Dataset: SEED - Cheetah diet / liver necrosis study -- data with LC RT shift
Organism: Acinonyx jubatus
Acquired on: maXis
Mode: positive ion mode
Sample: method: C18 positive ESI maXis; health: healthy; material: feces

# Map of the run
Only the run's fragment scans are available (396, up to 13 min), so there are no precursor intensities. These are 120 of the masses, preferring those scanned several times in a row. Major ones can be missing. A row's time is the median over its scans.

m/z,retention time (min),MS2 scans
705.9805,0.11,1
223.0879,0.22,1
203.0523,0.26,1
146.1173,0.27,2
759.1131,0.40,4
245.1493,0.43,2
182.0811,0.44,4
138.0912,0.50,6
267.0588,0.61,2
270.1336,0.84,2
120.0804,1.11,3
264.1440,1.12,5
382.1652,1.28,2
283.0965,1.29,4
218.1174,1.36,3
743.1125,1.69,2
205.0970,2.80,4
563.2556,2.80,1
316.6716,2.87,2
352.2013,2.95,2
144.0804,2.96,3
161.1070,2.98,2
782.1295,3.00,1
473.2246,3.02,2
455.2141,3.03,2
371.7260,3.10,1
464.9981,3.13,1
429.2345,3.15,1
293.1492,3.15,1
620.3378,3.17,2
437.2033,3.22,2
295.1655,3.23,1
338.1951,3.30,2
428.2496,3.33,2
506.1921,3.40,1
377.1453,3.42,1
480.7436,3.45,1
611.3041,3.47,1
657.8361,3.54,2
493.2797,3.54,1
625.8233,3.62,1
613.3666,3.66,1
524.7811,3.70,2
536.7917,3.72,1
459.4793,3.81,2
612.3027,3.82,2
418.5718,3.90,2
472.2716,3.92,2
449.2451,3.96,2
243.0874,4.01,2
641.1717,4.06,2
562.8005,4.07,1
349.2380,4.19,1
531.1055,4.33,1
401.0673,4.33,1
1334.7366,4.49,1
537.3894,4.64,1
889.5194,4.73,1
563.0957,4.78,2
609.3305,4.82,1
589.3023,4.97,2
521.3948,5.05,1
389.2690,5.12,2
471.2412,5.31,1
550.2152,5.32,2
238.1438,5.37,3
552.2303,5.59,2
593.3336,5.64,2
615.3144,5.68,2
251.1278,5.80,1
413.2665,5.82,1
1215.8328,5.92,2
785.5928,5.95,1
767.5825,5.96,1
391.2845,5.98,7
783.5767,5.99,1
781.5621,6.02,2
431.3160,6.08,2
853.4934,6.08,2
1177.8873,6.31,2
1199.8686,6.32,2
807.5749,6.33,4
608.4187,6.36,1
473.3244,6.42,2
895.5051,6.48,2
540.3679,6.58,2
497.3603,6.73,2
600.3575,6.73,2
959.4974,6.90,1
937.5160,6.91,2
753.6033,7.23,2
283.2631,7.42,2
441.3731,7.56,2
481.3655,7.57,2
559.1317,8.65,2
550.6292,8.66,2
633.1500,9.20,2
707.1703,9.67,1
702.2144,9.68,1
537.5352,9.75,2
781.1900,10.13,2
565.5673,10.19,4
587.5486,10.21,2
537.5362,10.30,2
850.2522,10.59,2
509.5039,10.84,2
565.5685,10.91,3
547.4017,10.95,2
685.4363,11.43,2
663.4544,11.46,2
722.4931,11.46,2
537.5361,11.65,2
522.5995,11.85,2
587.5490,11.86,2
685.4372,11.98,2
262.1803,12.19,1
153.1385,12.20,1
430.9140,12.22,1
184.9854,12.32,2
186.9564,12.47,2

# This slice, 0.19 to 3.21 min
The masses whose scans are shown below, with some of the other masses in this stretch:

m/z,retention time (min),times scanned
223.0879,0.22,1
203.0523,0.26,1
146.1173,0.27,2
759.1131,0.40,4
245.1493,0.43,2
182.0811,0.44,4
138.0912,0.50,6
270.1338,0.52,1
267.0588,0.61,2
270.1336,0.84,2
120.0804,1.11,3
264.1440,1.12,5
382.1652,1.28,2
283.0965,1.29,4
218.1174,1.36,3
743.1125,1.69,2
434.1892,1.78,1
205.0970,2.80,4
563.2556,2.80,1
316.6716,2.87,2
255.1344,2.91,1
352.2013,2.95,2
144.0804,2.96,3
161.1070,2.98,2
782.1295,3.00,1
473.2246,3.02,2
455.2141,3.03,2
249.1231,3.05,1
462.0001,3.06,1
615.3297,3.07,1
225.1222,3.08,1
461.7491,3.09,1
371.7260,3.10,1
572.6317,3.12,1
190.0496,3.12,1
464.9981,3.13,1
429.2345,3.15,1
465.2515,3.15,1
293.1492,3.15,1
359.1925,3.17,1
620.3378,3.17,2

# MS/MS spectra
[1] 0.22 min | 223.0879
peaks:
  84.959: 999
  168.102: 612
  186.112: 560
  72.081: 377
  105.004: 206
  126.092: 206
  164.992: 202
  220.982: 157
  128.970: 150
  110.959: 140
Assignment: Fragments with one fitting formula: 72.081 C4H10N+.

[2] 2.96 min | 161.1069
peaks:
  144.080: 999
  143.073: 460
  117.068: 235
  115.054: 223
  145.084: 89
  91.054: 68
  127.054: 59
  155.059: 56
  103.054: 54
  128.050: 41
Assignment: Likely Tryptamine, NCCc1c[nH]c2ccccc12 (C10H12N2, [M+H]+). (p = 0.83). Likely class: Indoles and derivatives.
Candidates for C10H12N2 [M+H]+, with the chance of each: Tryptamine, NCCc1c[nH]c2ccccc12, p=0.83; none of these, p=0.17
Peak formulas, by exact mass: 144.080 C10H10N+; 143.073 C10H9N+•; 115.054 C9H7+; 103.054 C8H7+; 91.054 C7H7+

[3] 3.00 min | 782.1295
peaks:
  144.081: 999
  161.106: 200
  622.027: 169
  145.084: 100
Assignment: Fragments with one fitting formula: 161.106 C10H13N2+, 144.081 C10H10N+.

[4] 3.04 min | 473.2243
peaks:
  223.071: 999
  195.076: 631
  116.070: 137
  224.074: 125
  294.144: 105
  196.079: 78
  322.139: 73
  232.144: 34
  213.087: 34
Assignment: Best ion formula, uncertain: C20H33N4O9+. Another ion of the same compound would help confirm this. (p = 0.73).
Peak formulas, by exact mass: 322.139 C15H20N3O5+; 294.144 C14H20N3O4+; 223.071 C10H11N2O4+; 195.076 C9H11N2O3+; 116.070 C5H10NO2+

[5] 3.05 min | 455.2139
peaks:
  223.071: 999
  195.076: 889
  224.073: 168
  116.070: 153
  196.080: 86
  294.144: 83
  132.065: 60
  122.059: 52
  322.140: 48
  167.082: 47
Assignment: Best ion formula, uncertain: C20H31N4O8+. The call may need more than this one scan. (p = 0.53).
Peak formulas, by exact mass: 322.140 C15H20N3O5+; 294.144 C14H20N3O4+; 223.071 C10H11N2O4+; 195.076 C9H11N2O3+; 132.065 C5H10NO3+; 122.059 C7H8NO+; 116.070 C5H10NO2+

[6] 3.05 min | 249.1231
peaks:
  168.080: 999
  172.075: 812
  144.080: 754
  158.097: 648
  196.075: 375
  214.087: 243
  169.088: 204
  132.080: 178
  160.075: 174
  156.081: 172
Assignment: C13H17N2O3+; most likely C13H16N2O3 as [M+H]+. No structure assigned. (p = 0.80).
Candidates for C13H16N2O3 [M+H]+, with the chance of each: 2-amino-3-[2-(2-hydroxyethyl)-1H-indol-3-yl]propanoic acid, NC(Cc1c(CCO)[nH]c2ccccc12)C(=O)O, p=0.26; NC(CC12COCC1Nc1ccccc12)C(=O)O, p=0.06; NC(CC12CCOC1Nc1ccccc12)C(=O)O, p=0.04; NC(CC12OCCC1Nc1ccccc12)C(=O)O, p=0.04; none of these, p=0.60
Peak formulas, by exact mass: 196.075 C13H10NO+; 172.075 C11H10NO+; 169.088 C12H11N+•; 168.080 C12H10N+; 160.075 C10H10NO+; 158.097 C11H12N+; 156.081 C11H10N+; 144.080 C10H10N+; 132.080 C9H10N+

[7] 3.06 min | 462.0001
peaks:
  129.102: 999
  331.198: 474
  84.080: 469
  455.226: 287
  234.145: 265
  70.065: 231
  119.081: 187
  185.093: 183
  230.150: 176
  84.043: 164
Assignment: Fragments with one fitting formula: 119.081 C4H11N2O2+, 84.080 C5H10N+, 70.065 C4H8N+.

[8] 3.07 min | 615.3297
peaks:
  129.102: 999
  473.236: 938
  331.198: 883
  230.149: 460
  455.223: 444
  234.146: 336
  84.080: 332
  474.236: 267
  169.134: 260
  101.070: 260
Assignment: Fragments with one fitting formula: 129.102 C6H13N2O+, 101.070 C4H9N2O+, 84.080 C5H10N+.

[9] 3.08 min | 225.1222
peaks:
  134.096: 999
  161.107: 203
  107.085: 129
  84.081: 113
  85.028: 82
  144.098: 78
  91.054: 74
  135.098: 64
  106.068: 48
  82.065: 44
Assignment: Best ion formula, uncertain: C11H17N2O3+. (p = 0.63).
Peak formulas, by exact mass: 161.107 C10H13N2+; 134.096 C9H12N+; 107.085 C8H11+; 91.054 C7H7+; 85.028 C4H5O2+; 84.081 C5H10N+; 82.065 C5H8N+

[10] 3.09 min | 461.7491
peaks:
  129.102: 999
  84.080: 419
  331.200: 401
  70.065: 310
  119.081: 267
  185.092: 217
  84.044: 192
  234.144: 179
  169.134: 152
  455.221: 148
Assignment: Fragments with one fitting formula: 169.134 C9H17N2O+, 129.102 C6H13N2O+, 119.081 C4H11N2O2+, 84.080 C5H10N+, 84.044 C4H6NO+, 70.065 C4H8N+.

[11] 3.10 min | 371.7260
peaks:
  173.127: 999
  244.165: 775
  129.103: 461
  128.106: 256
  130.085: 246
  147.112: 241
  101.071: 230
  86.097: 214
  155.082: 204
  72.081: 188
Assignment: Fragments with one fitting formula: 155.082 C7H11N2O2+, 129.103 C6H13N2O+, 101.071 C4H9N2O+, 86.097 C5H12N+, 72.081 C4H10N+.

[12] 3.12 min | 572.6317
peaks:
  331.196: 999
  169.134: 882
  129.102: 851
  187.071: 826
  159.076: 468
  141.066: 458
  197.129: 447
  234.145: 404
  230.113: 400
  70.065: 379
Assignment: Fragments with one fitting formula: 169.134 C9H17N2O+, 159.076 C6H11N2O3+, 141.066 C6H9N2O2+, 129.102 C6H13N2O+, 70.065 C4H8N+.

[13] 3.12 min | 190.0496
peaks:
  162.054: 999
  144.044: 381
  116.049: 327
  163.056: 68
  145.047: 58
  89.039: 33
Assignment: Likely Kynurenic acid, O=C(O)c1cc(=O)c2ccccc2[nH]1 (C10H7NO3, [M+H]+). (p = 0.79). Likely class: Quinolines and derivatives.
Candidates for C10H7NO3 [M+H]+, with the chance of each: Kynurenic acid, O=C(O)c1cc(=O)c2ccccc2[nH]1, p=0.79; 8-hydroxy-2-quinolinecarboxylic acid, O=C(O)c1ccc2cccc(O)c2n1, p=0.05; none of these, p=0.16
Peak formulas, by exact mass: 162.054 C9H8NO2+; 144.044 C9H6NO+; 116.049 C8H6N+

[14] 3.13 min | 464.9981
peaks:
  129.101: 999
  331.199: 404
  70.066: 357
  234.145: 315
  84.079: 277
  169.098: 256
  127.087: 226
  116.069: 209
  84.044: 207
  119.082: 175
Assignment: Fragments with one fitting formula: 127.087 C6H11N2O+, 119.082 C4H11N2O2+, 84.044 C4H6NO+, 70.066 C4H8N+.

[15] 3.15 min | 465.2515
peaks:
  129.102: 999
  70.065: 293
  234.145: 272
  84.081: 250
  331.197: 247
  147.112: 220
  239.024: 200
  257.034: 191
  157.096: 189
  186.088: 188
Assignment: Fragments with one fitting formula: 147.112 C6H15N2O2+, 129.102 C6H13N2O+, 84.081 C5H10N+, 70.065 C4H8N+.

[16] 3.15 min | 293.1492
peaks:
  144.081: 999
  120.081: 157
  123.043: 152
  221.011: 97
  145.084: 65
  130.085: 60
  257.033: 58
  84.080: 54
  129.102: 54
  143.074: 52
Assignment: Best ion formula, uncertain: C15H21N2O4+. (p = 0.56). Likely class: Indoles and derivatives.
Peak formulas, by exact mass: 144.081 C10H10N+; 129.102 C6H13N2O+; 123.043 C7H7O2+; 120.081 C8H10N+

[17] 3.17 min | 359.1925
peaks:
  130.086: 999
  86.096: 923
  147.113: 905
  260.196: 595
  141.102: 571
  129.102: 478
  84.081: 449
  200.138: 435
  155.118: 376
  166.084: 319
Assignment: C15H27N4O6+; most likely C15H26N4O6 as [M+H]+. No structure assigned. This scan alone may not settle the call. (p = 0.82).
Peak formulas, by exact mass: 260.196 C12H26N3O3+; 155.118 C8H15N2O+; 147.113 C6H15N2O2+; 141.102 C7H13N2O+; 130.086 C6H12NO2+; 129.102 C6H13N2O+; 86.096 C5H12N+; 84.081 C5H10N+

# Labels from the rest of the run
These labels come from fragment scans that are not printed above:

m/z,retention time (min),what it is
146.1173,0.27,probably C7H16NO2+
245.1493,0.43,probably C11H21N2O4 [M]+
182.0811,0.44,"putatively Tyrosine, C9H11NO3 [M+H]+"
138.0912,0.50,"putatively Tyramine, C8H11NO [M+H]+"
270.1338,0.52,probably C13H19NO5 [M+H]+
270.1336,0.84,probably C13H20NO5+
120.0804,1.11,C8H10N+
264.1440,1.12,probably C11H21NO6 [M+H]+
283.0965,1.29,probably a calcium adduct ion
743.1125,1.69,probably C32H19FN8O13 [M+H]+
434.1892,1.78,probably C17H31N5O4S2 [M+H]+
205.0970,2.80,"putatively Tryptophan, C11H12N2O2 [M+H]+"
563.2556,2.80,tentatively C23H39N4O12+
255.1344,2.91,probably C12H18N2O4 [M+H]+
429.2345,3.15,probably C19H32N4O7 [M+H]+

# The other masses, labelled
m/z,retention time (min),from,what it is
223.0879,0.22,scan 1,unassigned
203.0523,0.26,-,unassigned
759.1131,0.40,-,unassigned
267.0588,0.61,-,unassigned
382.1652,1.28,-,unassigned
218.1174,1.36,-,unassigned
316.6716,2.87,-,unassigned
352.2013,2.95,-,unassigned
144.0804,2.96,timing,probably [M+H-NH3]+ of the molecule that gives 161.1070 (likely Tryptamine)
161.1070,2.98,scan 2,"likely Tryptamine, C10H12N2 [M+H]+"
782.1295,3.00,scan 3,unassigned
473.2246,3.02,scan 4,tentatively C20H33N4O9+
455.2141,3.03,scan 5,tentatively C20H31N4O8+
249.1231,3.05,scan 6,probably C13H16N2O3 [M+H]+
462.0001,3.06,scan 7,unassigned
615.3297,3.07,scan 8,unassigned
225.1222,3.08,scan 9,tentatively C11H17N2O3+
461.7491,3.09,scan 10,unassigned
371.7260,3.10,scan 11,unassigned
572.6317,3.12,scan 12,unassigned
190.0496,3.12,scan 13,"likely Kynurenic acid, C10H7NO3 [M+H]+"
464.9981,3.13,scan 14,unassigned
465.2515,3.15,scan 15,unassigned
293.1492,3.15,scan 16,tentatively C15H21N2O4+
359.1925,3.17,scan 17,probably C15H26N4O6 [M+H]+
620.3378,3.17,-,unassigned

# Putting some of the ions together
- At 2.98 min, 2 masses probably come from one molecule, likely Tryptamine (C10H12N2): 161.1070 [M+H]+ and 144.0804 [M+H-NH3]+.